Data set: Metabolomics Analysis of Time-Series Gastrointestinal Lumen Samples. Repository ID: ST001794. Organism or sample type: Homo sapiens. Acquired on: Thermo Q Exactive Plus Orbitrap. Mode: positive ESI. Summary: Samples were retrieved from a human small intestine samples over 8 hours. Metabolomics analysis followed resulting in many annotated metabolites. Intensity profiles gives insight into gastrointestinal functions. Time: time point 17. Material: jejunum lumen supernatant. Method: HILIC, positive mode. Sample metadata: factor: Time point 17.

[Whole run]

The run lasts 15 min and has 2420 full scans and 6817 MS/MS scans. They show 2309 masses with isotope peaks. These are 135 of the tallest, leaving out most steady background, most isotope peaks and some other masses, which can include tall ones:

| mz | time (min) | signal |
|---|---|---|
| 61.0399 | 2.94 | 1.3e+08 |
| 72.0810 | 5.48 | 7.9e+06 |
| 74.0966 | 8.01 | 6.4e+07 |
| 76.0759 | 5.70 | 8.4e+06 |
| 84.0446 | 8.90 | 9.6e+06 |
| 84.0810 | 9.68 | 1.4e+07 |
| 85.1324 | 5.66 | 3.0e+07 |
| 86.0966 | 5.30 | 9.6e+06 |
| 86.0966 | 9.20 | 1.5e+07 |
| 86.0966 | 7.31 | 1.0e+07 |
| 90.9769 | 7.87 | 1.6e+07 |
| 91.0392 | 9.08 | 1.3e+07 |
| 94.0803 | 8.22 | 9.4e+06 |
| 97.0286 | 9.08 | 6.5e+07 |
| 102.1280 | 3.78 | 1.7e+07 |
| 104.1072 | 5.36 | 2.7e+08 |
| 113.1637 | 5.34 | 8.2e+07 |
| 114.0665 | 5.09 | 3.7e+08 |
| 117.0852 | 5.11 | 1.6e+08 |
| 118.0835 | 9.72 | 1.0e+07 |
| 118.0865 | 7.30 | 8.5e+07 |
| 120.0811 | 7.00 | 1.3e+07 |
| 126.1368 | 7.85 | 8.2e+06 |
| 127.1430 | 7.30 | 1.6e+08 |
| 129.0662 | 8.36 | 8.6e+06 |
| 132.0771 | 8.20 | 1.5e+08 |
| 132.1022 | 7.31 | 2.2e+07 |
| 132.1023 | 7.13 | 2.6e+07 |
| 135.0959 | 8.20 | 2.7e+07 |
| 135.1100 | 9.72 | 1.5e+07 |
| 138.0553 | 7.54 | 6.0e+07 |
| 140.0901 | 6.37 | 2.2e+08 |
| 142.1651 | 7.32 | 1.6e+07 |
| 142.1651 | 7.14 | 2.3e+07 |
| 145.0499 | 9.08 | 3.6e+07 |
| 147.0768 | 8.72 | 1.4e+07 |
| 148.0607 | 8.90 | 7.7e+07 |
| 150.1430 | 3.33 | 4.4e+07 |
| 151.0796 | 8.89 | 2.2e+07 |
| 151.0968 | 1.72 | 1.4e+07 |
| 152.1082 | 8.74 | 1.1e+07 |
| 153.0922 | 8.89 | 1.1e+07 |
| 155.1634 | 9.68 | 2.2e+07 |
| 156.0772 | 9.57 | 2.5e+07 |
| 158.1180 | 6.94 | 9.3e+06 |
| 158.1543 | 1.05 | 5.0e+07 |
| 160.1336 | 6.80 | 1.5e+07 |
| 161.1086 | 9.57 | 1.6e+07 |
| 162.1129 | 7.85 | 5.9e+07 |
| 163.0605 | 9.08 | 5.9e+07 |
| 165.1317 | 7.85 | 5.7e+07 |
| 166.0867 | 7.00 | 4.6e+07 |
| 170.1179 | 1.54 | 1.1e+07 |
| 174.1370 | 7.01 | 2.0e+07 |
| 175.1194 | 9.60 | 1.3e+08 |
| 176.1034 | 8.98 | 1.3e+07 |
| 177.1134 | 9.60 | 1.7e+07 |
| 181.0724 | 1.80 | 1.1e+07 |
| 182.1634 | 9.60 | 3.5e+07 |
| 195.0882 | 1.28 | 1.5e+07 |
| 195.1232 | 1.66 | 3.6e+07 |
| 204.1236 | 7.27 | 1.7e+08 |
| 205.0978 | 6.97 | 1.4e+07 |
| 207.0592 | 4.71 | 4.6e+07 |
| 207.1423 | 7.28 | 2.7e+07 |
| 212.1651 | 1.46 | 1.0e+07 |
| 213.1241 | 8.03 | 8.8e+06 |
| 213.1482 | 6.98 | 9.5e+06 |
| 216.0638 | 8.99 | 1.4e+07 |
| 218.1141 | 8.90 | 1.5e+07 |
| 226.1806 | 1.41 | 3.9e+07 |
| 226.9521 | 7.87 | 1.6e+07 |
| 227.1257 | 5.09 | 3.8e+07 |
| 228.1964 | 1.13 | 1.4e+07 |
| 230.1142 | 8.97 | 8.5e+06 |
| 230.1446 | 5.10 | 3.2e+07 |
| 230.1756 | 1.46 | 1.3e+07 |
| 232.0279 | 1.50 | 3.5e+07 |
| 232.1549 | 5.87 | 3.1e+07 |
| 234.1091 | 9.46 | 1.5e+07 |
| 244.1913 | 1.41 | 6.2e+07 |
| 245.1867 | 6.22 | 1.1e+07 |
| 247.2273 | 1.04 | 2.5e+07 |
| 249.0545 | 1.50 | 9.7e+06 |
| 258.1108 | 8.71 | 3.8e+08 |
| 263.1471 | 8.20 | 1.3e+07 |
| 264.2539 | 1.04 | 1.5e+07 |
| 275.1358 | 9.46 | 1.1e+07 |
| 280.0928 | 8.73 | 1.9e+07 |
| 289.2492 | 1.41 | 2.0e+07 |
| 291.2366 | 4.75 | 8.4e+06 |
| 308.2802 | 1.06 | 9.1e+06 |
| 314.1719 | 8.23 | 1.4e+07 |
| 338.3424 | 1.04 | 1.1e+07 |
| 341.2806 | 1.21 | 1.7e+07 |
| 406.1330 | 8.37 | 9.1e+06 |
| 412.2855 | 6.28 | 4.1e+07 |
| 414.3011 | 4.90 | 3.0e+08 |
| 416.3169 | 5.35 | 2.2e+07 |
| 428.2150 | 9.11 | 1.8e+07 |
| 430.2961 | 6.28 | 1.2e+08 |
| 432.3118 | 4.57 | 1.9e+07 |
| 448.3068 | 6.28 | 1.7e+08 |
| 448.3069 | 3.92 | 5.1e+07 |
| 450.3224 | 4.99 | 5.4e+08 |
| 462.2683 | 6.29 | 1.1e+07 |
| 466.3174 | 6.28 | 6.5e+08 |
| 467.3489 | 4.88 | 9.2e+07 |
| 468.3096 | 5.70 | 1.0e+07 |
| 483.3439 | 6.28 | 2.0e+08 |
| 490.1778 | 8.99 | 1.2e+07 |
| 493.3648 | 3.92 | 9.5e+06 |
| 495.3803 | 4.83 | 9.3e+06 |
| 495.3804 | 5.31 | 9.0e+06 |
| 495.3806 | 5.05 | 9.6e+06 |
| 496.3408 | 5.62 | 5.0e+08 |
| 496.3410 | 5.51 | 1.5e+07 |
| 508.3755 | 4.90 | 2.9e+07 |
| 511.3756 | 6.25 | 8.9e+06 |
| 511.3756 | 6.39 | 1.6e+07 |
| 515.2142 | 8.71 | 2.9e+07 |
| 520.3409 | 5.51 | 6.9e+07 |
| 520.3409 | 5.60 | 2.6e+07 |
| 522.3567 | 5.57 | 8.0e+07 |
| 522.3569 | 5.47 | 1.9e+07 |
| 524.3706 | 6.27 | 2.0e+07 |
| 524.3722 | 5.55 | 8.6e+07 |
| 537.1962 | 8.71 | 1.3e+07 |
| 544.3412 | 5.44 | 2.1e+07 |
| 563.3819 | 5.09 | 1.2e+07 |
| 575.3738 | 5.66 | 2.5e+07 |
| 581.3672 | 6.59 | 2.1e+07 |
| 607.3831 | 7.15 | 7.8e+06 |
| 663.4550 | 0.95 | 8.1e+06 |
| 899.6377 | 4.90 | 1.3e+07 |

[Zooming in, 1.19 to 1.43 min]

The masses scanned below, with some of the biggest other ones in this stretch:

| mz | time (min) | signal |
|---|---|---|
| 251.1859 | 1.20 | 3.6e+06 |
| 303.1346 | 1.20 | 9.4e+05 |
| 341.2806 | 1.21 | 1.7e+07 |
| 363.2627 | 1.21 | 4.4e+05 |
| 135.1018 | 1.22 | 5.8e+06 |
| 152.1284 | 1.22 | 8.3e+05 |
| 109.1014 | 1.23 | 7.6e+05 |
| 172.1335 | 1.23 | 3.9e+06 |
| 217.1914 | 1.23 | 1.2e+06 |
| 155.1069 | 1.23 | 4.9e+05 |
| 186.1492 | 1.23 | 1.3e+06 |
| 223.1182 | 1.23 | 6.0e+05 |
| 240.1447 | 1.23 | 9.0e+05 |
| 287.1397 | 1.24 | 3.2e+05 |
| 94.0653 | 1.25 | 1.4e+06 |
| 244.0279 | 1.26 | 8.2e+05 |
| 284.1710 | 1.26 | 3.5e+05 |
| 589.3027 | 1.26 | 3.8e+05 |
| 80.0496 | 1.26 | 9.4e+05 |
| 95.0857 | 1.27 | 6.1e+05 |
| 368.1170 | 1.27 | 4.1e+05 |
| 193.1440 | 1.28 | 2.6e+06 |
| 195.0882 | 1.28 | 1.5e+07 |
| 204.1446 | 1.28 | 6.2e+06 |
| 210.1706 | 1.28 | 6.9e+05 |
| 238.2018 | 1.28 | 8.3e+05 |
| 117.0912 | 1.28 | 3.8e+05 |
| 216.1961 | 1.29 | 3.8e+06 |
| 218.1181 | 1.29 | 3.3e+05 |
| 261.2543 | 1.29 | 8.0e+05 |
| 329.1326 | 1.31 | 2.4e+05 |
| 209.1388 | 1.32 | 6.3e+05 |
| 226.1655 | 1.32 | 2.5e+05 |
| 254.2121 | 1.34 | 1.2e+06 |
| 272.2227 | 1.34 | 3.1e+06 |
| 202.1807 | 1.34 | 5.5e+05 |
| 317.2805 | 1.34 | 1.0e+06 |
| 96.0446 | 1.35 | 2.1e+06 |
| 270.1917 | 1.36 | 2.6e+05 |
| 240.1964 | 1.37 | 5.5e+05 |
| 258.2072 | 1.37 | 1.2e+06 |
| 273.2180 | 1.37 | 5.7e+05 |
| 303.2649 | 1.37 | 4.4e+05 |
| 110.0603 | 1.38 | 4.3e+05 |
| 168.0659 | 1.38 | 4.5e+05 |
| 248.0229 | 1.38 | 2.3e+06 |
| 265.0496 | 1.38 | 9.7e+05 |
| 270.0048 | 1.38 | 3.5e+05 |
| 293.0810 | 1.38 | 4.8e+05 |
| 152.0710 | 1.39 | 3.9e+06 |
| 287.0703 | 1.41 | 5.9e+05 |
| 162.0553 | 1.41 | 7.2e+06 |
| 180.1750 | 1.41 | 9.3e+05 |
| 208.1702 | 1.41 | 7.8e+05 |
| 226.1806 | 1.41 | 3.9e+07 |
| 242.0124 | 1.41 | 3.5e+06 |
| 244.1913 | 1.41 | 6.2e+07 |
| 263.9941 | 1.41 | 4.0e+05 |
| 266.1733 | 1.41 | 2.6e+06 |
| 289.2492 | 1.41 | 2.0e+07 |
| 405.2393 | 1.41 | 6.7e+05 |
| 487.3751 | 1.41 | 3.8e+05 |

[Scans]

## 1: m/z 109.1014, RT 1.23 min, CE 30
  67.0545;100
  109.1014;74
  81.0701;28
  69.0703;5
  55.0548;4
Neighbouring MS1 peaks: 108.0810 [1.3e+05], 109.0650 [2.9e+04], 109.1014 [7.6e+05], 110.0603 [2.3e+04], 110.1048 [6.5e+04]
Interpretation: The ion is C8H13+. (p = 1.00).
Peaks: m/z 67.0545 C5H7+; m/z 69.0703 C5H9+; m/z 81.0701 C6H9+; m/z 109.1014 C8H13+ (precursor)

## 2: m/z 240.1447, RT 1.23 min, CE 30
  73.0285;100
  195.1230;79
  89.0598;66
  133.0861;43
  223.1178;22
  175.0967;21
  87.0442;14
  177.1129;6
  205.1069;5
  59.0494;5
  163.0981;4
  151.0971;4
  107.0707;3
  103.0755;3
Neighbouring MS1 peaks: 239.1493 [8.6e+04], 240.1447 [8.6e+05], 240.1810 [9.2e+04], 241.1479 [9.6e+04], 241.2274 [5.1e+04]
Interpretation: The ion is C9H22NO6+. (p = 1.00). Likely class: Carboxylic acids and derivatives.
Peaks: m/z 59.0494 C3H7O+; m/z 73.0285 C3H5O2+; m/z 87.0442 C4H7O2+; m/z 89.0598 C4H9O2+; m/z 133.0861 C6H13O3+; m/z 175.0967 C8H15O4+; m/z 177.1129 C8H17O4+; m/z 195.1230 C8H19O5+; m/z 205.1069 C9H17O5+; m/z 223.1178 C9H19O6+

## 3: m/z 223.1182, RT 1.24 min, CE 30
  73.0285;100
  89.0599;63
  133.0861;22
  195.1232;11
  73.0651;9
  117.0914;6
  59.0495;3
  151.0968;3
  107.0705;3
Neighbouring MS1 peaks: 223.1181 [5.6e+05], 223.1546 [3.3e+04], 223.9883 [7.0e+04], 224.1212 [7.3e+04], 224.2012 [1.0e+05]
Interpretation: Comes out with scan 2, whose fragments include this mass, so it may be a piece broken off in the ion source. From this scan alone: The ion is C9H19O6+. (p = 1.00). Likely class: Carboxylic acids and derivatives.
Peaks: m/z 73.0285 C3H5O2+; m/z 73.0651 C4H9O+; m/z 89.0599 C4H9O2+; m/z 117.0914 C6H13O2+; m/z 133.0861 C6H13O3+; m/z 195.1232 C8H19O5+

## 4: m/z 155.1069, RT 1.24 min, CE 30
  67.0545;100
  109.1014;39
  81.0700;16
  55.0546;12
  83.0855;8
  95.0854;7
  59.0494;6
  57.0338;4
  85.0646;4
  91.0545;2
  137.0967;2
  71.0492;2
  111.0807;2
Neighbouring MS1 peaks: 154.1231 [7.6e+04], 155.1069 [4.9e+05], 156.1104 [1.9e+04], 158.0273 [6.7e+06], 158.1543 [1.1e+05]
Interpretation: C9H15O2+; most likely C9H14O2 as [M+H]+. No structure assigned. (p = 0.90).
Peaks: m/z 55.0546 C4H7+; m/z 59.0494 C3H7O+; m/z 67.0545 C5H7+; m/z 81.0700 C6H9+; m/z 83.0855 C6H11+; m/z 95.0854 C7H11+; m/z 109.1014 C8H13+

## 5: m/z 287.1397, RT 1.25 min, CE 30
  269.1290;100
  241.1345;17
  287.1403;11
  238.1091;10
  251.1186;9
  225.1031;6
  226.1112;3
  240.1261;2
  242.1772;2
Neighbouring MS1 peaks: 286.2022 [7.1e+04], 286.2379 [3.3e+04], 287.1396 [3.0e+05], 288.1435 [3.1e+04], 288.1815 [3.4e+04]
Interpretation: C16H19N2O3+; most likely C16H18N2O3 as [M+H]+. No structure assigned. (p = 0.88).
Peaks: m/z 225.1031 C14H13N2O+; m/z 241.1345 C15H17N2O+; m/z 251.1186 C16H15N2O+; m/z 269.1290 C16H17N2O2+; m/z 287.1403 C16H19N2O3+ (precursor)

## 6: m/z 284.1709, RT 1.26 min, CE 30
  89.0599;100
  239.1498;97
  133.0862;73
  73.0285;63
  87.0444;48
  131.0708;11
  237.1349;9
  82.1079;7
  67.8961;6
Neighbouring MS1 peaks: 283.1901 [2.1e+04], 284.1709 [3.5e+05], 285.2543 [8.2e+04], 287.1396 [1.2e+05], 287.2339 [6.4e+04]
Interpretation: The ion is C11H26NO7+. (p = 0.96). Likely class: Carboxylic acids and derivatives.
Peaks: m/z 73.0285 C3H5O2+; m/z 87.0444 C4H7O2+; m/z 89.0599 C4H9O2+; m/z 131.0708 C6H11O3+; m/z 133.0862 C6H13O3+; m/z 239.1498 C10H23O6+

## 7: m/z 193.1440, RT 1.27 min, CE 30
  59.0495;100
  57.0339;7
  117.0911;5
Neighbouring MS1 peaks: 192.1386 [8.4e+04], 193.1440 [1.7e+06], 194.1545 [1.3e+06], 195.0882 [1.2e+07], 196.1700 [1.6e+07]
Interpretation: C9H21O4+; most likely C9H20O4 as [M+H]+. No structure assigned. (p = 0.98). Likely class: Organooxygen compounds.
Peaks: m/z 57.0339 C3H5O+; m/z 59.0495 C3H7O+; m/z 117.0911 C6H13O2+
Chance of each structure for C9H20O4 [M+H]+: 0.11 2-[2-(2-hydroxypropoxy)propoxy]propan-1-ol, CC(O)COC(C)COC(C)CO; 0.11 3-[3-(3-hydroxypropoxy)propoxy]propan-1-ol, OCCCOCCCOCCCO; 0.05 1-[2-(2-hydroxypropoxy)propoxy]propan-2-ol, CC(O)COCC(C)OCC(C)O; 0.73 none of these

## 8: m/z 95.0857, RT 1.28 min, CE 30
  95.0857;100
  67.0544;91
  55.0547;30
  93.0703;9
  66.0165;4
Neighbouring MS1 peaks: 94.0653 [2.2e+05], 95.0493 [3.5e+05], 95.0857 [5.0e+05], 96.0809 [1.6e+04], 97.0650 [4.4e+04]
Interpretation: The ion is C7H11+. (p = 0.99).
Peaks: m/z 55.0547 C4H7+; m/z 67.0544 C5H7+; m/z 95.0857 C7H11+ (precursor)

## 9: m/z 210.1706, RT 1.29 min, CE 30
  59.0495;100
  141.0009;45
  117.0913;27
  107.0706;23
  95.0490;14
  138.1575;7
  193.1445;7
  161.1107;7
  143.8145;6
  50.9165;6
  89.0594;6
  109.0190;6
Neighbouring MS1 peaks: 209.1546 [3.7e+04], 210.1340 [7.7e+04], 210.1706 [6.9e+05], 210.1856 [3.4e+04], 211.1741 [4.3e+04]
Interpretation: Elutes with scan 7, and the two masses fit one molecule, C9H20O4, as [M+H]+ there and [M+NH4]+ here. The ion is then C9H24NO4+.
Peaks: m/z 59.0495 C3H7O+; m/z 89.0594 C4H9O2+; m/z 95.0490 C6H7O+; m/z 107.0706 C4H11O3+; m/z 117.0913 C6H13O2+; m/z 193.1445 C9H21O4+

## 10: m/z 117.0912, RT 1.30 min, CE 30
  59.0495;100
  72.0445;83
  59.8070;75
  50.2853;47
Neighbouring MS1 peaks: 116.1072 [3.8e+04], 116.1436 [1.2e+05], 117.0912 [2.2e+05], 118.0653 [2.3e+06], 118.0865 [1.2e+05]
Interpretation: The ion is C6H13O2+. Some main peaks are unassigned, so the spectrum may be mixed.

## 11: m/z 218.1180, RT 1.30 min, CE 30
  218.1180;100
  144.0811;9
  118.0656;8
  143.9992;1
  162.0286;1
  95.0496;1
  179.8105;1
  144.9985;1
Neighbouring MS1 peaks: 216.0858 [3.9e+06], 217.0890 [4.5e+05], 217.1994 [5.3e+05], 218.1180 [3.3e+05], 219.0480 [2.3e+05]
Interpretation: The ion is C13H16NO2+. (p = 0.93).
Peaks: m/z 95.0496 C6H7O+; m/z 118.0656 C8H8N+; m/z 144.0811 C10H10N+; m/z 218.1180 C13H16NO2+ (precursor)

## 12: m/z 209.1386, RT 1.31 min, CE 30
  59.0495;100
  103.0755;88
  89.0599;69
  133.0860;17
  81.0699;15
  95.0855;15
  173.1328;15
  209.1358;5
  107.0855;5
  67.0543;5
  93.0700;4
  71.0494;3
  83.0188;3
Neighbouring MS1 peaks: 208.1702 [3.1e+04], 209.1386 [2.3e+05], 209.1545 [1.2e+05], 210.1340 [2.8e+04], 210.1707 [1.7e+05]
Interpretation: The ion is C9H21O5+. (p = 1.00). Likely class: Organooxygen compounds.
Peaks: m/z 59.0495 C3H7O+; m/z 67.0543 C5H7+; m/z 81.0699 C6H9+; m/z 89.0599 C4H9O2+; m/z 93.0700 C7H9+; m/z 95.0855 C7H11+; m/z 103.0755 C5H11O2+; m/z 107.0855 C8H11+; m/z 133.0860 C6H13O3+

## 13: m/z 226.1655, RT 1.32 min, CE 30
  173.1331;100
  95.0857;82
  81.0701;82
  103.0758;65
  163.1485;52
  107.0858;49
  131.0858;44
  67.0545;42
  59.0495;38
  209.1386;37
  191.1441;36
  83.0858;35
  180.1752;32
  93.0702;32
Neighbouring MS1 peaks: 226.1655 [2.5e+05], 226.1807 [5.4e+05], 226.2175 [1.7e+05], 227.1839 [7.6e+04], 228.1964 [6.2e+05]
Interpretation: The ion is C9H24NO5+. This ion alone may not settle the call. (p = 0.98) The spectrum may be mixed.
Peaks: m/z 59.0495 C3H7O+; m/z 67.0545 C5H7+; m/z 81.0701 C6H9+; m/z 83.0858 C6H11+; m/z 93.0702 C7H9+; m/z 95.0857 C7H11+; m/z 103.0758 C5H11O2+; m/z 107.0858 C8H11+; m/z 209.1386 C9H21O5+

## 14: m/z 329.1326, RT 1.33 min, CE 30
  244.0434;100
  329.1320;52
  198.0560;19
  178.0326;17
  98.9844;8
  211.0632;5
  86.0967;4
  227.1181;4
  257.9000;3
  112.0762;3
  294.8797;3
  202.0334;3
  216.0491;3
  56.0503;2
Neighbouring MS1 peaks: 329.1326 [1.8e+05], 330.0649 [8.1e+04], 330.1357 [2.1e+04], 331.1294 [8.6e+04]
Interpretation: C18H21N2O2S+; most likely C18H20N2O2S as [M+H]+. No structure assigned. (p = 0.82).
Peaks: m/z 86.0967 C5H12N+; m/z 178.0326 C9H8NOS+; m/z 198.0560 C12H8NO2+; m/z 244.0434 C13H10NO2S+; m/z 329.1320 C18H21N2O2S+ (precursor)

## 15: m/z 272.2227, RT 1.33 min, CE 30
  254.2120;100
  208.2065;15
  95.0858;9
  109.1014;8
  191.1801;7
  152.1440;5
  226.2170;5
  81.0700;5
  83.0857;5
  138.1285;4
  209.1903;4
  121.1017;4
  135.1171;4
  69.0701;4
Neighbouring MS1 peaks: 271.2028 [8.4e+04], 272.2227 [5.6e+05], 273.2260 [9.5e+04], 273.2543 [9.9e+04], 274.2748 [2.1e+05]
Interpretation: C15H30NO3+; most likely C15H29NO3 as [M+H]+. No structure assigned. (p = 0.98).
Peaks: m/z 69.0701 C5H9+; m/z 81.0700 C6H9+; m/z 83.0857 C6H11+; m/z 95.0858 C7H11+; m/z 109.1014 C8H13+; m/z 121.1017 C9H13+; m/z 135.1171 C10H15+; m/z 138.1285 C9H16N+; m/z 152.1440 C10H18N+; m/z 191.1801 C14H23+; m/z 208.2065 C14H26N+; m/z 209.1903 C14H25O+; m/z 226.2170 C14H28NO+; m/z 254.2120 C15H28NO2+
Chance of each structure for C15H29NO3 [M+H]+: 0.16 15-amino-15-oxopentadecanoic acid, NC(=O)CCCCCCCCCCCCCC(=O)O (in silico); 0.84 none of these

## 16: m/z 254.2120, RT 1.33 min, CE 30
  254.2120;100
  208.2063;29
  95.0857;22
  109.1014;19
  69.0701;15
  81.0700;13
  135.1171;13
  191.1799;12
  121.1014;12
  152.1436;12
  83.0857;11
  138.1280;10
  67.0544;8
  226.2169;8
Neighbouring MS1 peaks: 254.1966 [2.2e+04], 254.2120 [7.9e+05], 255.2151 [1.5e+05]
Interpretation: Appears at about the same time as scan 15, and the two masses fit one molecule, C15H29NO3, as [M+H]+ there and [M+H-H2O]+ here. That would make the ion C15H28NO2+.
Peaks: m/z 67.0544 C5H7+; m/z 69.0701 C5H9+; m/z 81.0700 C6H9+; m/z 83.0857 C6H11+; m/z 95.0857 C7H11+; m/z 109.1014 C8H13+; m/z 121.1014 C9H13+; m/z 135.1171 C10H15+; m/z 138.1280 C9H16N+; m/z 152.1436 C10H18N+; m/z 191.1799 C14H23+; m/z 208.2063 C14H26N+; m/z 226.2169 C14H28NO+; m/z 254.2120 C15H28NO2+ (precursor)

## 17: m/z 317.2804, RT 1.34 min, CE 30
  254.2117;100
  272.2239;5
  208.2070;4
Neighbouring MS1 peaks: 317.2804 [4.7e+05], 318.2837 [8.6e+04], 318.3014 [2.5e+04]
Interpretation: The ion is C17H37N2O3+. (p = 0.93).
Peaks: m/z 208.2070 C14H26N+; m/z 254.2117 C15H28NO2+

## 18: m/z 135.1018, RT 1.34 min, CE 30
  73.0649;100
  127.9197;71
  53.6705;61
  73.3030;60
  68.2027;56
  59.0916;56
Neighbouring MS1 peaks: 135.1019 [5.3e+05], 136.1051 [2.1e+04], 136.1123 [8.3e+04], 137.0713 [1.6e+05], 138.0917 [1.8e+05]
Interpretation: C6H15O3+; most likely C6H14O3 as [M+H]+. No structure assigned. Some main peaks are unassigned, so the spectrum may be mixed.

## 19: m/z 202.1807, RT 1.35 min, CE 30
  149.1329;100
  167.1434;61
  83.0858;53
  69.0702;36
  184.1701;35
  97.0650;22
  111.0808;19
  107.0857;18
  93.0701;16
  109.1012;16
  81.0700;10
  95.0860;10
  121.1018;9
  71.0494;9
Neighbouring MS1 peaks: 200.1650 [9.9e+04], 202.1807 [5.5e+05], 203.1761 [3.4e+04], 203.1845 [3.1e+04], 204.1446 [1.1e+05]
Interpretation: The ion is C11H24NO2+. (p = 1.00).
Peaks: m/z 69.0702 C5H9+; m/z 71.0494 C4H7O+; m/z 81.0700 C6H9+; m/z 83.0858 C6H11+; m/z 93.0701 C7H9+; m/z 95.0860 C7H11+; m/z 97.0650 C6H9O+; m/z 107.0857 C8H11+; m/z 109.1012 C8H13+; m/z 111.0808 C7H11O+; m/z 121.1018 C9H13+; m/z 149.1329 C11H17+; m/z 167.1434 C11H19O+; m/z 184.1701 C11H22NO+

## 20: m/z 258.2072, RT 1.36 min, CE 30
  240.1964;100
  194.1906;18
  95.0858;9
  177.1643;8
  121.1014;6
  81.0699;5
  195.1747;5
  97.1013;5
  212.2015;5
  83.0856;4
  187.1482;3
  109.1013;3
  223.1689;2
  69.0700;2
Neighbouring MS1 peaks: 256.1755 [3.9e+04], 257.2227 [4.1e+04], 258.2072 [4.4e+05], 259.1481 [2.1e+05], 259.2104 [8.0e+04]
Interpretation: C14H28NO3+; most likely C14H27NO3 as [M+H]+. No structure assigned. (p = 0.99). Likely class: Fatty Acyls.
Peaks: m/z 81.0699 C6H9+; m/z 95.0858 C7H11+; m/z 97.1013 C7H13+; m/z 121.1014 C9H13+; m/z 177.1643 C13H21+; m/z 194.1906 C13H24N+; m/z 195.1747 C13H23O+; m/z 212.2015 C13H26NO+; m/z 240.1964 C14H26NO2+
Chance of each structure for C14H27NO3 [M+H]+: 0.12 14-amino-14-oxotetradecanoic acid, NC(=O)CCCCCCCCCCCCC(=O)O (in silico); 0.06 14-amino-7-oxotetradecanoic acid, NCCCCCCCC(=O)CCCCCC(=O)O; 0.82 none of these

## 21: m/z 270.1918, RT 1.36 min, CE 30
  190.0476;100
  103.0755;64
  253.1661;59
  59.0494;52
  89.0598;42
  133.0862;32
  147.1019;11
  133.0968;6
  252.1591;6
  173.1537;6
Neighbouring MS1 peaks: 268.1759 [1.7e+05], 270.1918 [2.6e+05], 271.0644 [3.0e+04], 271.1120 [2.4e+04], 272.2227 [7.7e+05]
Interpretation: The ion is C11H28NO6+. (p = 1.00). Likely class: Organooxygen compounds.
Peaks: m/z 59.0494 C3H7O+; m/z 89.0598 C4H9O2+; m/z 103.0755 C5H11O2+; m/z 133.0862 C6H13O3+; m/z 147.1019 C7H15O3+; m/z 173.1537 C10H21O2+; m/z 253.1661 C11H25O6+

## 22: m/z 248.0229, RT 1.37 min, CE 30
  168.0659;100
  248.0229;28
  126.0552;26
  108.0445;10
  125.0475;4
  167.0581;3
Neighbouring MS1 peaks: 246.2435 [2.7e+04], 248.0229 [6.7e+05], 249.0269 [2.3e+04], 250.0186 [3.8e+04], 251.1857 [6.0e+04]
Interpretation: The ion is C8H10NO6S+. (p = 1.00). Likely class: Organic sulfuric acids and derivatives.
Peaks: m/z 108.0445 C6H6NO+; m/z 126.0552 C6H8NO2+; m/z 168.0659 C8H10NO3+; m/z 248.0229 C8H10NO6S+ (precursor)

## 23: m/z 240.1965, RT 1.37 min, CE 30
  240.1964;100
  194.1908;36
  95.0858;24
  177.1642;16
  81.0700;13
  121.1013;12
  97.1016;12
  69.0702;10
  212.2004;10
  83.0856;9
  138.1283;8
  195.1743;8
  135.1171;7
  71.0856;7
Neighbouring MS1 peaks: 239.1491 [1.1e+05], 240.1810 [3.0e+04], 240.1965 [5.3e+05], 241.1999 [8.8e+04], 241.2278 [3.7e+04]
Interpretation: Elutes with scan 20, and together they fit one molecule, C14H27NO3, as [M+H]+ there and [M+H-H2O]+ here. The ion is then C14H26NO2+.
Peaks: m/z 69.0702 C5H9+; m/z 71.0856 C5H11+; m/z 81.0700 C6H9+; m/z 83.0856 C6H11+; m/z 95.0858 C7H11+; m/z 97.1016 C7H13+; m/z 121.1013 C9H13+; m/z 135.1171 C10H15+; m/z 138.1283 C9H16N+; m/z 177.1642 C13H21+; m/z 194.1908 C13H24N+; m/z 195.1743 C13H23O+; m/z 240.1964 C14H26NO2+ (precursor)

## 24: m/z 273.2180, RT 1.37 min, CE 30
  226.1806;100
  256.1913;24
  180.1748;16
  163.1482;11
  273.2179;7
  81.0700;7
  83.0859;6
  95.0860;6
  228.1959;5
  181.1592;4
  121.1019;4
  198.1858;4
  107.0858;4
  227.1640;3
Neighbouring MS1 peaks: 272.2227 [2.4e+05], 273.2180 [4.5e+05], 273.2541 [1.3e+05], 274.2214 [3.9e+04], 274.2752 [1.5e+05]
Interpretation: The ion is C14H29N2O3+. (p = 0.98).
Peaks: m/z 81.0700 C6H9+; m/z 83.0859 C6H11+; m/z 95.0860 C7H11+; m/z 121.1019 C9H13+; m/z 163.1482 C12H19+; m/z 180.1748 C12H22N+; m/z 181.1592 C12H21O+; m/z 226.1806 C13H24NO2+; m/z 228.1959 C13H26NO2+; m/z 256.1913 C14H26NO3+; m/z 273.2179 C14H29N2O3+ (precursor)

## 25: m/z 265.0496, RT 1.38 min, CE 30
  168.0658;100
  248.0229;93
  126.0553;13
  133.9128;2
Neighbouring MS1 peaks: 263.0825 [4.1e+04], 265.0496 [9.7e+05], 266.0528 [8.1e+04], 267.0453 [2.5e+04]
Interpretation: Appears at about the same time as scan 22, and together they fit one molecule, C8H9NO6S, as [M+H]+ there and [M+NH4]+ here. So this ion is probably C8H13N2O6S+.
Peaks: m/z 126.0553 C6H8NO2+; m/z 168.0658 C8H10NO3+; m/z 248.0229 C8H10NO6S+
Chance of each structure for C8H9NO6S [M+NH4]+: 0.17 (5-acetamido-2-hydroxyphenyl) hydrogen sulfate, CC(=O)Nc1ccc(O)c(OS(=O)(=O)O)c1; 0.11 CC(=O)Nc1ccc(OS(=O)(=O)O)c(O)c1 (in silico); 0.05 4-(acetylamino)-3-hydroxyphenyl hydrogen sulfate, CC(=O)Nc1ccc(OS(=O)(=O)O)cc1O; 0.67 none of these

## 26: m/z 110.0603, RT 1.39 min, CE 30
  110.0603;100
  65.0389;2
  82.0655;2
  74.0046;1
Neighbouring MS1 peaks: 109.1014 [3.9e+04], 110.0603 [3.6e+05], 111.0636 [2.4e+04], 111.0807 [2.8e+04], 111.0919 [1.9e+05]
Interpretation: The ion is C6H8NO+. (p = 0.98).
Peaks: m/z 65.0389 C5H5+; m/z 82.0655 C5H8N+; m/z 110.0603 C6H8NO+ (precursor)

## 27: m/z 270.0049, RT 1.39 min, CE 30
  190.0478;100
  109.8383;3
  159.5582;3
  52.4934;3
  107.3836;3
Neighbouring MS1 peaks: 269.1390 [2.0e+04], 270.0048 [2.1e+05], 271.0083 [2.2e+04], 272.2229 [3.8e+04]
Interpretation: Appears at about the same time as scan 25, and together they fit one molecule, C8H9NO6S, as [M+NH4]+ there and [M+Na]+ here. So this ion is probably C8H9NNaO6S+.
Peaks: m/z 190.0478 C8H9NNaO3+

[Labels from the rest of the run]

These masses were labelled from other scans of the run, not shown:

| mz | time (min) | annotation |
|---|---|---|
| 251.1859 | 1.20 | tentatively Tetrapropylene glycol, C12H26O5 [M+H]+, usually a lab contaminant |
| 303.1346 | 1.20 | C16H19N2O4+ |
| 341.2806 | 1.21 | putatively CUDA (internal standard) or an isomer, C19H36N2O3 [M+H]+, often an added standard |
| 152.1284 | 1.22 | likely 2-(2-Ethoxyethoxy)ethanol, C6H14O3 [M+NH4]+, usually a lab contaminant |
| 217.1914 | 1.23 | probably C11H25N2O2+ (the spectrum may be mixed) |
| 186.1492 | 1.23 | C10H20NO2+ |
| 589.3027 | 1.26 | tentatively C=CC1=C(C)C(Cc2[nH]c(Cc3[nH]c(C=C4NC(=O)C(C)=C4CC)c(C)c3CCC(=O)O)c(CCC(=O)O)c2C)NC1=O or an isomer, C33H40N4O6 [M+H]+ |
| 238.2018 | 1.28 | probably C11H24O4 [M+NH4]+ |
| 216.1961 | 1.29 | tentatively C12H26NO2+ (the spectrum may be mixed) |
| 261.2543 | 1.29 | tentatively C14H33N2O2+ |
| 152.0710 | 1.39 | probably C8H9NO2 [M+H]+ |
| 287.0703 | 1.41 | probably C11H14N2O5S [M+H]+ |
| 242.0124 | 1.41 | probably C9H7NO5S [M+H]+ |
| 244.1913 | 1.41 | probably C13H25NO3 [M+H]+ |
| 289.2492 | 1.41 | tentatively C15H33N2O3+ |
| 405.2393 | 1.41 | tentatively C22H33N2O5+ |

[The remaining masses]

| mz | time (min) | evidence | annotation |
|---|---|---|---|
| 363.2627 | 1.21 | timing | probably [M+Na]+ of the molecule that gives 341.2806 (putatively CUDA (internal standard) or an isomer), often an added standard |
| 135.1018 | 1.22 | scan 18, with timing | probably [M+H]+ of the molecule that gives 152.1284 (likely 2-(2-Ethoxyethoxy)ethanol), usually a lab contaminant |
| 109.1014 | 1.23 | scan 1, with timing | C8H13+, probably an in-source fragment of the molecule that gives 155.1069 (C9H14O2) |
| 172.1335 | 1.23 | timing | probably [M+NH4]+ of the molecule that gives 155.1069 (C9H14O2) |
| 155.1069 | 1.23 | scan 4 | probably C9H14O2 [M+H]+ |
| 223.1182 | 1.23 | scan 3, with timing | C9H19O6+, probably an in-source fragment of the molecule that gives 240.1447 (C9H22NO6+) |
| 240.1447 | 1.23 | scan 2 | C9H22NO6+ |
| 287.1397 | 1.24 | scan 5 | probably C16H18N2O3 [M+H]+ |
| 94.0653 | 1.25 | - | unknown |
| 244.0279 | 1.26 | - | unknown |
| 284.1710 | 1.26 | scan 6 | C11H26NO7+ |
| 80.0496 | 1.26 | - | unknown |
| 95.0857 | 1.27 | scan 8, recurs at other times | C7H11+ (perhaps background, or a peak's tail) |
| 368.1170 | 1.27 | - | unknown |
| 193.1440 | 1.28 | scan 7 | probably C9H20O4 [M+H]+ |
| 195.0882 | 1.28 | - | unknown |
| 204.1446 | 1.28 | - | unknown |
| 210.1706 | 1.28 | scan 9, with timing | probably [M+NH4]+ of the molecule that gives 193.1440 (C9H20O4) |
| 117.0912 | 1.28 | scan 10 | probably C6H13O2+ (the spectrum may be mixed) |
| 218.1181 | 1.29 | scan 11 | C13H16NO2+ |
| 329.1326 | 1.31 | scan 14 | probably C18H20N2O2S [M+H]+ |
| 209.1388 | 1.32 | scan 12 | C9H21O5+ |
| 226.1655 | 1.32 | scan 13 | probably C9H24NO5+ (the spectrum may be mixed) |
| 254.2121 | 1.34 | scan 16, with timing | probably [M+H-H2O]+ of the molecule that gives 272.2227 (C15H29NO3) |
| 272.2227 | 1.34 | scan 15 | probably C15H29NO3 [M+H]+ |
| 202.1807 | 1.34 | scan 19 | C11H24NO2+ |
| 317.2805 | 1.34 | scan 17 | C17H37N2O3+ |
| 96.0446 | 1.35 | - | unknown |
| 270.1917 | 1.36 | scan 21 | C11H28NO6+ |
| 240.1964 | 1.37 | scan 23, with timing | probably [M+H-H2O]+ of the molecule that gives 258.2072 (C14H27NO3) |
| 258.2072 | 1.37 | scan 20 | probably C14H27NO3 [M+H]+ |
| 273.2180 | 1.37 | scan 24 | C14H29N2O3+ |
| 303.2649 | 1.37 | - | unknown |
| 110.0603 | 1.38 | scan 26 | C6H8NO+ |
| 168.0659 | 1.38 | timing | probably an in-source fragment of the molecule that gives 265.0496 (C8H9NO6S) |
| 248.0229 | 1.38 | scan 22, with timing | probably [M+H]+ of the molecule that gives 265.0496 (C8H9NO6S) |
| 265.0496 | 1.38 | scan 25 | probably C8H9NO6S [M+NH4]+ |
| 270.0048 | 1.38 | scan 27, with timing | probably [M+Na]+ of the molecule that gives 265.0496 (C8H9NO6S) |
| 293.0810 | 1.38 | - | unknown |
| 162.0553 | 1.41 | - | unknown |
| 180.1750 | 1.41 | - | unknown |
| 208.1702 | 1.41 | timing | probably [M+H-2H2O]+ of the molecule that gives 244.1913 (C13H25NO3) |
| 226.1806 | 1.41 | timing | probably [M+H-H2O]+ of the molecule that gives 244.1913 (C13H25NO3) |
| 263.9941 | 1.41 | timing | probably [M+Na]+ of the molecule that gives 242.0124 (C9H7NO5S) |
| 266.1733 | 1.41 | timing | probably [M+Na]+ of the molecule that gives 244.1913 (C13H25NO3) |
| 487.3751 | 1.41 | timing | probably [2M+H]+ of the molecule that gives 244.1913 (C13H25NO3) |

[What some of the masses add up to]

- At 1.21 min, 2 masses probably come from one molecule, putatively CUDA (internal standard) or an isomer (C19H36N2O3), often an added standard: 341.2806 [M+H]+ and 363.2627 [M+Na]+.
- At 1.22 min, 2 masses probably come from one molecule, likely 2-(2-Ethoxyethoxy)ethanol (C6H14O3), usually a lab contaminant: 152.1284 [M+NH4]+ and 135.1018 [M+H]+.
- At 1.23 min, 3 masses probably come from one molecule, C9H14O2: 155.1069 [M+H]+, 172.1335 [M+NH4]+ and 109.1014 fragment.
- At 1.28 min, 2 masses probably come from one molecule, C9H20O4: 193.1440 [M+H]+ and 210.1706 [M+NH4]+.
- At 1.34 min, 2 masses probably come from one molecule, C15H29NO3: 272.2227 [M+H]+ and 254.2121 [M+H-H2O]+.
- At 1.37 min, 2 masses probably come from one molecule, C14H27NO3: 258.2072 [M+H]+ and 240.1964 [M+H-H2O]+.
- At 1.38 min, 4 masses probably come from one molecule, C8H9NO6S: 265.0496 [M+NH4]+, 248.0229 [M+H]+, 270.0048 [M+Na]+ and 168.0659 fragment.
- At 1.41 min, 5 masses probably come from one molecule, C13H25NO3: 244.1913 [M+H]+, 266.1733 [M+Na]+, 226.1806 [M+H-H2O]+, 208.1702 [M+H-2H2O]+ and 487.3751 [2M+H]+.
- At 1.41 min, 2 masses probably come from one molecule, C9H7NO5S: 242.0124 [M+H]+ and 263.9941 [M+Na]+.